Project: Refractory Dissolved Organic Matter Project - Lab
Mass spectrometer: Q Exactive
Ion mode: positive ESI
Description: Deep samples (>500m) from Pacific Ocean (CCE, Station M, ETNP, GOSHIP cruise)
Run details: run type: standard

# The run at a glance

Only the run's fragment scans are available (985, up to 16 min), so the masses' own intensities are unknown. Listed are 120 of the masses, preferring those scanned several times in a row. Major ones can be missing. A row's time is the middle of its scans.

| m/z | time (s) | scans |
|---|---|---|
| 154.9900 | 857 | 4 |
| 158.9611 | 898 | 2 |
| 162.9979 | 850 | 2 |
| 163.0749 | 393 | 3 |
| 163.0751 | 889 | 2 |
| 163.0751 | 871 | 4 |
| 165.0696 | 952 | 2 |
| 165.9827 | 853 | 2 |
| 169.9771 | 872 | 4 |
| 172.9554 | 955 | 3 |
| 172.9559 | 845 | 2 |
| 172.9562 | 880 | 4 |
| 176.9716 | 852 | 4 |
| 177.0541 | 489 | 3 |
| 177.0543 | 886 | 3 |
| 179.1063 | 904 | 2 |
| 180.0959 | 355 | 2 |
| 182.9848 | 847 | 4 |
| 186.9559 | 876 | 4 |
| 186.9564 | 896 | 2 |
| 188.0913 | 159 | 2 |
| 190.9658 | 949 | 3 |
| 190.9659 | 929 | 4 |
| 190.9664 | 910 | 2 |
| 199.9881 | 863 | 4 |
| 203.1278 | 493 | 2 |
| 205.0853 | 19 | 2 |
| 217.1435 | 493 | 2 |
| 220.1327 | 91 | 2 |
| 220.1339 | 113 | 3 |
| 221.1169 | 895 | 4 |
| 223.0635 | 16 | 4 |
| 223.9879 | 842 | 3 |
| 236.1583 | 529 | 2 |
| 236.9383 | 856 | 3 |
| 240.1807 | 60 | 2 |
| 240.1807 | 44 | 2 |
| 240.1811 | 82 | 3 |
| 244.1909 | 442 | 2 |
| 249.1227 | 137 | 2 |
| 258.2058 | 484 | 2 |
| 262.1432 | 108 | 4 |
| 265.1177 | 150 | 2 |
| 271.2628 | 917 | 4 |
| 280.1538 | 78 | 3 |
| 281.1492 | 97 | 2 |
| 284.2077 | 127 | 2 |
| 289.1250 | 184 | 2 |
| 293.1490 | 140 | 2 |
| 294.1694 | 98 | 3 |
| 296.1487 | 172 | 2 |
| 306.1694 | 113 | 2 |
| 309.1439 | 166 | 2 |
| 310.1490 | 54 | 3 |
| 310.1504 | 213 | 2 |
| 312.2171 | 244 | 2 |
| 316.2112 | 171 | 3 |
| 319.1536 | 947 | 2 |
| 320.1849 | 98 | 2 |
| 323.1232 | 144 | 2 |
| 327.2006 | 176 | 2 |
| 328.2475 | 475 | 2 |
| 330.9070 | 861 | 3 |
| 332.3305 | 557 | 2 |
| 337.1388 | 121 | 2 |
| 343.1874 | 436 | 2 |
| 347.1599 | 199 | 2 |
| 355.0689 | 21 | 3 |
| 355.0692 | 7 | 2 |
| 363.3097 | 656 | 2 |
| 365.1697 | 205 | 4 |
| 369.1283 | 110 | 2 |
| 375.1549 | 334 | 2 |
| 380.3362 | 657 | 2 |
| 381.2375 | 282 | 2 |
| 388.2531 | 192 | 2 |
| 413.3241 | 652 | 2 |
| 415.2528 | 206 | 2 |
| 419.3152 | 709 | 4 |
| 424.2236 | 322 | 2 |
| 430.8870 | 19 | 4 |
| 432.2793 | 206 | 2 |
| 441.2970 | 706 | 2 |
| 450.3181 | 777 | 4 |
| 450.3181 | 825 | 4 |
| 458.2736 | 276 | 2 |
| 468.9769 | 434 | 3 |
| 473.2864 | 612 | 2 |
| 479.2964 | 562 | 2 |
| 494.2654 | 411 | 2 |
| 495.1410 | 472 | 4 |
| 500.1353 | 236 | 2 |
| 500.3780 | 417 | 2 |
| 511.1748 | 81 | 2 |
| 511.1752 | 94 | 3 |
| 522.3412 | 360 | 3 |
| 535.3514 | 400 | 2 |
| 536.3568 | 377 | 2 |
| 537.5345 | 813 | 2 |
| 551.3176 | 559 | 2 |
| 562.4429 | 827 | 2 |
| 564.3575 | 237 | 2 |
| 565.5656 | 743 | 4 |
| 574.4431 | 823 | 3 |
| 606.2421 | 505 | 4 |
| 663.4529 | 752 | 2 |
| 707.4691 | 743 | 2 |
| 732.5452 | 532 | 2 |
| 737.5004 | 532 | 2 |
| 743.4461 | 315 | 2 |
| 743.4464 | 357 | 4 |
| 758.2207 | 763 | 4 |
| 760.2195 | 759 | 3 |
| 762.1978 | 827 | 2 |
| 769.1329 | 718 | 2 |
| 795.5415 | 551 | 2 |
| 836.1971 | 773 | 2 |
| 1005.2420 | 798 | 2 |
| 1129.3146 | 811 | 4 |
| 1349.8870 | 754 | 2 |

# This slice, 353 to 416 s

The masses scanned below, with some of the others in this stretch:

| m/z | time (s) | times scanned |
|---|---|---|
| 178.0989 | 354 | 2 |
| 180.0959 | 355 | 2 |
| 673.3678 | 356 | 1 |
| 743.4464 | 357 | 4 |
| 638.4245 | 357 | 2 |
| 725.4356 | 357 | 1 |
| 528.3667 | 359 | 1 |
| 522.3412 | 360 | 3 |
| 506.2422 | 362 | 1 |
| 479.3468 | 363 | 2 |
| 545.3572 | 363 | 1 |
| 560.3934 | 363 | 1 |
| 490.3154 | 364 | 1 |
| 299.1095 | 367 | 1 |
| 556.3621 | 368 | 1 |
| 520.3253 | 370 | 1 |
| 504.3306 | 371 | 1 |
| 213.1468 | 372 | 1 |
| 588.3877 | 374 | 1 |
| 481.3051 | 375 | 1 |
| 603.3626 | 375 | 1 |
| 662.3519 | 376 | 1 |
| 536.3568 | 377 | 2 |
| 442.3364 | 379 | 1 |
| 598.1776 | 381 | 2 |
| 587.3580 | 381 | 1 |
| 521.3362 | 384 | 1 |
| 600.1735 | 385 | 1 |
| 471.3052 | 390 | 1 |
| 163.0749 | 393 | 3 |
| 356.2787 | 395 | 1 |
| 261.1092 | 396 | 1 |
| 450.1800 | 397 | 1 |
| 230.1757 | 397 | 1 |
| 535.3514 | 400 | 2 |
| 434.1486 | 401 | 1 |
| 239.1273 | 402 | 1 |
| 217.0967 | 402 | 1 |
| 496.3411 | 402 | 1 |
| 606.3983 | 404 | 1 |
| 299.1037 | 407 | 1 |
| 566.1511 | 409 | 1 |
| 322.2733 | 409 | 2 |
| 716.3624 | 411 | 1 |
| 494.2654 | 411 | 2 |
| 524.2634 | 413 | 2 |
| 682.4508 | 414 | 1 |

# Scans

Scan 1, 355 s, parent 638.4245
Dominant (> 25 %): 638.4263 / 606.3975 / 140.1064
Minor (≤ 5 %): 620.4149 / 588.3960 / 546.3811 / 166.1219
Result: Best formula C35H59NO9 as [M+H]+; not identified further.
Assigned peaks: 638.4263 = C35H60NO9+ precursor; 620.4149 = C35H58NO8+ (loss of H2O); 606.3975 = C34H56NO8+ (loss of CH4O); 140.1064 = C8H14NO+

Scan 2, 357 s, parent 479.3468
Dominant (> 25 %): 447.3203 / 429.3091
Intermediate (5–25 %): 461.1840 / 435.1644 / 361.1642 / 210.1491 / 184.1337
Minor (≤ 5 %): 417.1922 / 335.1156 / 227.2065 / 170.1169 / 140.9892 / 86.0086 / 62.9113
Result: Ion formula probably C27H47N2O5+. This scan alone may not settle the call.
Assigned peaks: 447.3203 = C26H43N2O4+ (loss of CH4O); 429.3091 = C26H41N2O3+; 170.1169 = C9H16NO2+

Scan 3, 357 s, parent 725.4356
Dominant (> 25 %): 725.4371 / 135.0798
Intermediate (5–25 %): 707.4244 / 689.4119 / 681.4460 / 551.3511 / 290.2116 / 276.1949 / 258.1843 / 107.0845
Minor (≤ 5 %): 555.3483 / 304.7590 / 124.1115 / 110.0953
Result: Mass differences fit H2O to 707.4244, CO2 to 681.4460. By mass alone: 135.0798 C9H11O+, 124.1115 C8H14N+. No confident formula. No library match.

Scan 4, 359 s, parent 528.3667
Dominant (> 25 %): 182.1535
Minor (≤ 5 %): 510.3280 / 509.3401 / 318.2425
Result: Ion formula probably C32H50NO5+.
Assigned peaks: 182.1535 = C11H20NO+

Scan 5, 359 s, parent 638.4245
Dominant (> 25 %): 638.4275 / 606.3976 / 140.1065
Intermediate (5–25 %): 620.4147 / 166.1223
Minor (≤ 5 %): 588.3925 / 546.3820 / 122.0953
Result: Mass differences fit CH4O to 606.3976. Ranked ion formulas (unconfirmed): C35H60NO9+, score 0.92. Top candidate: [M+H]+ of C35H59NO9. Under C35H60NO9+: peaks explained: 620.4147 C35H58NO8+, 606.3976 C34H56NO8+, 166.1223 C10H16NO+, 140.1065 C8H14NO+. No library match.

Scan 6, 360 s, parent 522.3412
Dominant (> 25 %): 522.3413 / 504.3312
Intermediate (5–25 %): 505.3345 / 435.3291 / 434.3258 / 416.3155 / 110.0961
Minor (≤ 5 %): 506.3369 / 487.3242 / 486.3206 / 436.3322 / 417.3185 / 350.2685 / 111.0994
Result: Ion formula probably C29H48NO7+.
Assigned peaks: 522.3413 = C29H48NO7+ precursor; 504.3312 = C29H46NO6+ (loss of H2O); 486.3206 = C29H44NO5+ (loss of 2 H2O); 434.3258 = C26H44NO4+ (loss of C3H4O3); 110.0961 = C7H12N+

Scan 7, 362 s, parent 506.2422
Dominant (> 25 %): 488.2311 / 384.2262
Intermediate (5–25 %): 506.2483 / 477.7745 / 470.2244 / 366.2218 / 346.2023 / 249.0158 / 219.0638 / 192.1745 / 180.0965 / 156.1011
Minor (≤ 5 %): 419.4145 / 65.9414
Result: Mass differences fit H2O to 488.2311. By mass alone: 156.1011 C8H14NO2+. No confident formula. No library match.

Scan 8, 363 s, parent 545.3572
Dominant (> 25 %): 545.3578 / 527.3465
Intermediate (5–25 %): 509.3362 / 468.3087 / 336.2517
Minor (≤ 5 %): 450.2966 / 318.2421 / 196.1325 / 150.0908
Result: Composition C31H49N2O6+; not identified further.
Assigned peaks: 545.3578 = C31H49N2O6+ precursor; 527.3465 = C31H47N2O5+ (loss of H2O); 509.3362 = C31H45N2O4+ (loss of 2 H2O); 468.3087 = C29H42NO4+ (loss of C2H7NO2); 450.2966 = C26H42O6+•; 336.2517 = C20H34NO3+; 318.2421 = C20H32NO2+; 196.1325 = C11H18NO2+; 150.0908 = C9H12NO+

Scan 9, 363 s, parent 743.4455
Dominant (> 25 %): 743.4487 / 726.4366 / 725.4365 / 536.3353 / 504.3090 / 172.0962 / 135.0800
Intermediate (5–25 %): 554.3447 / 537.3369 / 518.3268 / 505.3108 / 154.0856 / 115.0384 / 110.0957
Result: By mass alone: 172.0962 C8H14NO3+, 154.0856 C8H12NO2+, 135.0800 C9H11O+, 115.0384 C5H7O3+, 110.0957 C7H12N+. No confident formula. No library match.

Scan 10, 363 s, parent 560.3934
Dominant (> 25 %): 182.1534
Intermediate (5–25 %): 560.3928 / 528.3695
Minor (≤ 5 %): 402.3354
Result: Ion formula probably C33H54NO6+.
Assigned peaks: 560.3928 = C33H54NO6+ precursor; 182.1534 = C11H20NO+

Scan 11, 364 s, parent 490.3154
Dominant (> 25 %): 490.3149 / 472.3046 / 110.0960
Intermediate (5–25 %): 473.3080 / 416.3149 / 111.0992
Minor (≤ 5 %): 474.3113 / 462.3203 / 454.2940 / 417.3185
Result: Ion formula probably C28H44NO6+.
Assigned peaks: 490.3149 = C28H44NO6+ precursor; 472.3046 = C28H42NO5+ (loss of H2O); 462.3203 = C27H44NO5+ (loss of CO); 416.3149 = C26H42NO3+ (loss of C2H2O3); 110.0960 = C7H12N+

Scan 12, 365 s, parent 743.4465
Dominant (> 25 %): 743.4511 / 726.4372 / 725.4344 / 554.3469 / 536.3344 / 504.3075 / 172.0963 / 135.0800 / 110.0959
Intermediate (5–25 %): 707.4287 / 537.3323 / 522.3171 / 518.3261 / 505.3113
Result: Mass differences fit H2O to 725.4344. By mass alone: 172.0963 C8H14NO3+, 135.0800 C9H11O+, 110.0959 C7H12N+. No confident formula. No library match.

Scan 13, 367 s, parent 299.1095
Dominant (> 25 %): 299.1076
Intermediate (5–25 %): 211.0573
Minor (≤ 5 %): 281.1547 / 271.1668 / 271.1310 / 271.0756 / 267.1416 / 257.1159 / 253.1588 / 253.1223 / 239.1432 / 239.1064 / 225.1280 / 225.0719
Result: Ion formula probably C12H20NaO7+. This scan alone may not settle the call.

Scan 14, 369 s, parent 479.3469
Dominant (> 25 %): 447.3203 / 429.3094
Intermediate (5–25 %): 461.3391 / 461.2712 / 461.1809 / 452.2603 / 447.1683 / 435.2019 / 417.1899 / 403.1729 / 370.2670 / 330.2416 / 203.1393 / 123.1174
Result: Ion formula probably C27H47N2O5+.
Assigned peaks: 447.3203 = C26H43N2O4+ (loss of CH4O); 429.3094 = C26H41N2O3+; 330.2416 = C21H32NO2+ (loss of C6H15NO3)

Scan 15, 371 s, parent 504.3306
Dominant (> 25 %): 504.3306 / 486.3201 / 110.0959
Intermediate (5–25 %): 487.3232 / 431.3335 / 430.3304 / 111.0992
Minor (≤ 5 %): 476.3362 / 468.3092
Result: Composition C29H46NO6+; not identified further.
Assigned peaks: 504.3306 = C29H46NO6+ precursor; 486.3201 = C29H44NO5+ (loss of H2O); 430.3304 = C27H44NO3+ (loss of C2H2O3); 110.0959 = C7H12N+

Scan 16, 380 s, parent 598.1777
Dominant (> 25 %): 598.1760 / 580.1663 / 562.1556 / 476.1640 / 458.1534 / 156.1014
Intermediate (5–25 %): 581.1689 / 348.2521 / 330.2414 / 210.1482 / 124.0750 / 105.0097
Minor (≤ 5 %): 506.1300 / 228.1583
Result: Mass differences fit H2O to 580.1663, 2 H2O to 562.1556. By mass alone: 156.1014 C8H14NO2+, 124.0750 C7H10NO+. No confident formula. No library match.

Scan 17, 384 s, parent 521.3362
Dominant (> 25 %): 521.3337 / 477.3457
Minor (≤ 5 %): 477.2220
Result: Composition C32H45N2O4+; not identified further.
Assigned peaks: 521.3337 = C32H45N2O4+ precursor; 477.3457 = C31H45N2O2+ (loss of CO2)

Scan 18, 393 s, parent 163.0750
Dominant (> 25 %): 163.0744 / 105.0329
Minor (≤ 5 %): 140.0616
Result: Likely formula C10H10O2 ([M+H]+, ion C10H11O2+). This scan alone may not settle the call.
Candidates for C10H10O2 [M+H]+, with the chance of each: Allyl benzoate, C=CCOC(=O)c1ccccc1 (31%); Benzoylacetone, CC(=O)CC(=O)c1ccccc1 (8%); 1-(7-methoxycyclohepta-1,3,4,6-tetraen-1-yl)ethanone, COC1=CC=C=CC=C1C(C)=O (5%); none of these (56%)
Assigned peaks: 163.0744 = C10H11O2+ precursor; 105.0329 = C7H5O+ (loss of C3H6O)

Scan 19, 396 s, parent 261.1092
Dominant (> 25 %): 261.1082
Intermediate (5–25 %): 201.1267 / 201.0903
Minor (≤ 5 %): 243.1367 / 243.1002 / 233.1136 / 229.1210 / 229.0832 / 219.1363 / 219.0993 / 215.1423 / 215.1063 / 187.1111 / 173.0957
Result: Ion formula probably C13H18NaO4+.

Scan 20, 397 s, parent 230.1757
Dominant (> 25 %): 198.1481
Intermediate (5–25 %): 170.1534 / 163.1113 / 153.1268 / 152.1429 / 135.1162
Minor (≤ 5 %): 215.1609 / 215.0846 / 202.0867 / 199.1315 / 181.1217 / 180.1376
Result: Mass differences fit CH4O to 198.1481. By mass alone: 170.1534 C10H20NO+, 153.1268 C10H17O+, 152.1429 C10H18N+. No confident formula. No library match.

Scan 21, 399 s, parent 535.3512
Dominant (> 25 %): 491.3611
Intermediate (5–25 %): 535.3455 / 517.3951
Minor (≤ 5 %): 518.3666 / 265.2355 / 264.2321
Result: Mass differences fit CO2 to 491.3611. Ranked ion formulas (unconfirmed): C33H47N2O4+, score 0.14. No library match.

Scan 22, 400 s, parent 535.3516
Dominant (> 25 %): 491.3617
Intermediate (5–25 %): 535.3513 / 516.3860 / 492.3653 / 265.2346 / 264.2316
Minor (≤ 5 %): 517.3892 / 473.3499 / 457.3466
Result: Mass differences fit CO2 to 491.3617. Ranked ion formulas (unconfirmed): C33H47N2O4+, score 0.28. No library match.

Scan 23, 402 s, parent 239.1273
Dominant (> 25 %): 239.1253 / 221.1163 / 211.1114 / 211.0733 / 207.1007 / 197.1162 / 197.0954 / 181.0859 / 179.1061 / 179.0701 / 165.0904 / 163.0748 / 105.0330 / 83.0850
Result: Likely formula C13H18O4 ([M+H]+, ion C13H19O4+).
Assigned peaks: 239.1253 = C13H19O4+ precursor; 221.1163 = C13H17O3+ (loss of H2O); 207.1007 = C12H15O3+ (loss of CH4O); 197.1162 = C11H17O3+ (loss of C2H2O); 181.0859 = C10H13O3+ (loss of C3H6O); 179.1061 = C11H15O2+ (loss of C2H4O2); 179.0701 = C10H11O3+ (loss of C3H8O); 165.0904 = C10H13O2+ (loss of C3H6O2); 163.0748 = C10H11O2+ (loss of C3H8O2); 105.0330 = C7H5O+ (loss of C6H14O3); 83.0850 = C6H11+ (loss of C7H8O4)

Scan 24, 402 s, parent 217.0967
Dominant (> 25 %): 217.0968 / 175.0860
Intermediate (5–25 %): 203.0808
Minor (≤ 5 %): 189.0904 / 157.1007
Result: Likely formula C12H12N2O2 ([M+H]+, ion C12H13N2O2+). Likely class: Diazanaphthalenes.
Assigned peaks: 217.0968 = C12H13N2O2+ precursor; 203.0808 = C11H11N2O2+ (loss of CH2); 175.0860 = C10H11N2O+ (loss of C2H2O)

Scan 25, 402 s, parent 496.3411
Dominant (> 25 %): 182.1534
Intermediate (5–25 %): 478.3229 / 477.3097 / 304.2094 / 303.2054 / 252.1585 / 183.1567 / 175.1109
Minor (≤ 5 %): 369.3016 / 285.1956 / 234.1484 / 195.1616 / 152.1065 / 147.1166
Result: Ranked ion formulas (unconfirmed): C31H46NO4+, score 0.64. Top candidate: [M+H]+ of C31H45NO4. Under C31H46NO4+: assigned ions: 252.1585 C14H22NO3+, 182.1534 C11H20NO+, 175.1109 C12H15O+, 152.1065 C9H14NO+. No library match.

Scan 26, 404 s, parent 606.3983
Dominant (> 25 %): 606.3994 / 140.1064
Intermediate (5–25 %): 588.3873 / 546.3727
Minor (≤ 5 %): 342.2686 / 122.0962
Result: Ion formula probably C34H56NO8+.
Assigned peaks: 606.3994 = C34H56NO8+ precursor; 588.3873 = C34H54NO7+ (loss of H2O); 140.1064 = C8H14NO+

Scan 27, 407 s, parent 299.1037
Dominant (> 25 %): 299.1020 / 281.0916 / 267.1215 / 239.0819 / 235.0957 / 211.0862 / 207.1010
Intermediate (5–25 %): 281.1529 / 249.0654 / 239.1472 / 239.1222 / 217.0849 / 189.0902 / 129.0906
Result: Mass differences fit H2O to 281.0916, C2H4O2 to 239.0819. Ranked ion formulas (unconfirmed): C14H20O5P+, score 0.91. Top candidate: [M+H]+ of C14H19O5P. Under C14H20O5P+: peaks explained: 281.0916 C14H18O4P+, 239.0819 C12H16O3P+, 189.0902 C12H13O2+, 129.0906 C7H13O2+. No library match.

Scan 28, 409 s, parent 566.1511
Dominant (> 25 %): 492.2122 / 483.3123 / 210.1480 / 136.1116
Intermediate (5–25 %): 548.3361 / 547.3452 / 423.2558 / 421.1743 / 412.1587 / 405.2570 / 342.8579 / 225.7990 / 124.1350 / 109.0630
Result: By mass alone: 136.1116 C9H14N+. No confident formula. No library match.

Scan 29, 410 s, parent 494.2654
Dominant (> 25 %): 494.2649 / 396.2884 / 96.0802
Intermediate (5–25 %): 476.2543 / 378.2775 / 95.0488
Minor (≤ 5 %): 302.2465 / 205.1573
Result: Mass differences fit H3PO4 to 396.2884. By mass alone: 96.0802 C6H10N+, 95.0488 C6H7O+. Ranked ion formulas (unconfirmed): C27H41ClNO5+, score 0.10. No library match.

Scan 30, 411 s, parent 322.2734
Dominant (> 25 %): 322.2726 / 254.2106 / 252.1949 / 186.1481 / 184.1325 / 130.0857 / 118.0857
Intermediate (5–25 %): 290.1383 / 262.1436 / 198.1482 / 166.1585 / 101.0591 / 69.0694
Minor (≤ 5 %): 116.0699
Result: Composition C20H36NO2+; not identified further.
Assigned peaks: 322.2726 = C20H36NO2+ precursor; 254.2106 = C15H28NO2+ (loss of C5H8); 252.1949 = C15H26NO2+ (loss of C5H10); 198.1482 = C11H20NO2+ (loss of C9H16); 186.1481 = C10H20NO2+ (loss of C10H16); 184.1325 = C10H18NO2+ (loss of C10H18); 166.1585 = C11H20N+ (loss of C9H16O2); 130.0857 = C6H12NO2+ (loss of C14H24); 118.0857 = C5H12NO2+; 116.0699 = C5H10NO2+; 101.0591 = C5H9O2+; 69.0694 = C5H9+

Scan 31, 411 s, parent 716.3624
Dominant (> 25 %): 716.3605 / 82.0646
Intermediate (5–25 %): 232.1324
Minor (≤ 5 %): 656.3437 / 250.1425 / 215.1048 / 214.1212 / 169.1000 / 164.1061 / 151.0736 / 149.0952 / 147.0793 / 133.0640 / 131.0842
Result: Best formula C40H48ClF2N7O as [M+H]+; not identified further.
Assigned peaks: 716.3605 = C40H49ClF2N7O+ precursor; 250.1425 = C9H21ClN5O+; 164.1061 = C10H14NO+; 149.0952 = C10H13O+; 133.0640 = C9H9O+; 131.0842 = C10H11+; 82.0646 = C5H8N+

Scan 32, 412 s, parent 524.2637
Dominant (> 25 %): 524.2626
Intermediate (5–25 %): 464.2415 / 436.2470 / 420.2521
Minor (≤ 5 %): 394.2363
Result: Ion formula probably C30H38NO7+.
Assigned peaks: 524.2626 = C30H38NO7+ precursor; 464.2415 = C28H34NO5+ (loss of C2H4O2); 436.2470 = C27H34NO4+ (loss of C3H4O3); 420.2521 = C27H34NO3+ (loss of C3H4O4); 394.2363 = C25H32NO3+ (loss of C5H6O4)

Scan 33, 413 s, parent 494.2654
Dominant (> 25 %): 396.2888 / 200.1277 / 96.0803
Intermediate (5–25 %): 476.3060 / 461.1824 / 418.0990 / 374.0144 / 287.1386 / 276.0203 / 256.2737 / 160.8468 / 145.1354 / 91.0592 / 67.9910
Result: Mass differences fit H3PO4 to 396.2888. By mass alone: 96.0803 C6H10N+. No confident formula. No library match.

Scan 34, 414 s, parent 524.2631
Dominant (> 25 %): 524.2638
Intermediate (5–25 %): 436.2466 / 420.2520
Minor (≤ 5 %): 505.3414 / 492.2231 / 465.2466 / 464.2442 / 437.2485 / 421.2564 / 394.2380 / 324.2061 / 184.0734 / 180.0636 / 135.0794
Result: No confident formula. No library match.

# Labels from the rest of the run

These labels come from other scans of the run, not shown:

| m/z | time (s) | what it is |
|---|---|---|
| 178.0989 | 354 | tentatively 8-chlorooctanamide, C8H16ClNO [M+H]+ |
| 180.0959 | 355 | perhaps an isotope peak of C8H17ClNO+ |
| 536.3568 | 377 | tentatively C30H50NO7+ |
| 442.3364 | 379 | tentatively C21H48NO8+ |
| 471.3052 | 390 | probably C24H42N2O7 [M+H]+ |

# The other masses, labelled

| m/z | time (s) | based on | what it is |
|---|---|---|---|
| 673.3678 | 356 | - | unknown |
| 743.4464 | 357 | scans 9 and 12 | unknown |
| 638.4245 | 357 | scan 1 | probably C35H59NO9 [M+H]+ |
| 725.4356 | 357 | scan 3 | unknown |
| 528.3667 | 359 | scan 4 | tentatively C32H50NO5+ |
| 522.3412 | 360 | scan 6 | tentatively C29H48NO7+ |
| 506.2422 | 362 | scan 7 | unknown |
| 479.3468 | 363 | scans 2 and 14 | tentatively C27H47N2O5+ |
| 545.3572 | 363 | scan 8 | C31H49N2O6+ |
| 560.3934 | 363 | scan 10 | tentatively C33H54NO6+ |
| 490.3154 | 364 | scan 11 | tentatively C28H44NO6+ |
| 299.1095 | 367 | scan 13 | tentatively C12H20NaO7+ |
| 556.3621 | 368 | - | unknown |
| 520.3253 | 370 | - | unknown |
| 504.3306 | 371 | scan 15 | C29H46NO6+ |
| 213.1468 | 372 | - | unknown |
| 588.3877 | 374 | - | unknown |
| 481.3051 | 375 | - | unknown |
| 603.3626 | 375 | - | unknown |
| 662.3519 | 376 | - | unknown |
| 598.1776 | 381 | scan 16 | unknown |
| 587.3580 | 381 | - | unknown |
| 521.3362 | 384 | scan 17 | C32H45N2O4+ |
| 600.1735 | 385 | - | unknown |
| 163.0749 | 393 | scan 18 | probably C10H10O2 [M+H]+ |
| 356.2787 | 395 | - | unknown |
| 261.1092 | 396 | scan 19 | tentatively C13H18NaO4+ |
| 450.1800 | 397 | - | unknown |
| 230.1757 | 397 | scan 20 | unknown |
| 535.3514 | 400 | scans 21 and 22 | unknown |
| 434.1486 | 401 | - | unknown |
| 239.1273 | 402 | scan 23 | probably C13H18O4 [M+H]+ |
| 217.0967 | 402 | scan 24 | probably C12H12N2O2 [M+H]+ |
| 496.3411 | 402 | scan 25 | unknown |
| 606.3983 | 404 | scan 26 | tentatively C34H56NO8+ |
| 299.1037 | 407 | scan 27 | unknown |
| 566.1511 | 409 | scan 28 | unknown |
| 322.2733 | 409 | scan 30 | C20H36NO2+ |
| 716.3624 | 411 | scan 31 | probably C40H48ClF2N7O [M+H]+ |
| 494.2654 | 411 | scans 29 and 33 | unknown |
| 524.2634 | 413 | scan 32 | tentatively C30H38NO7+ |
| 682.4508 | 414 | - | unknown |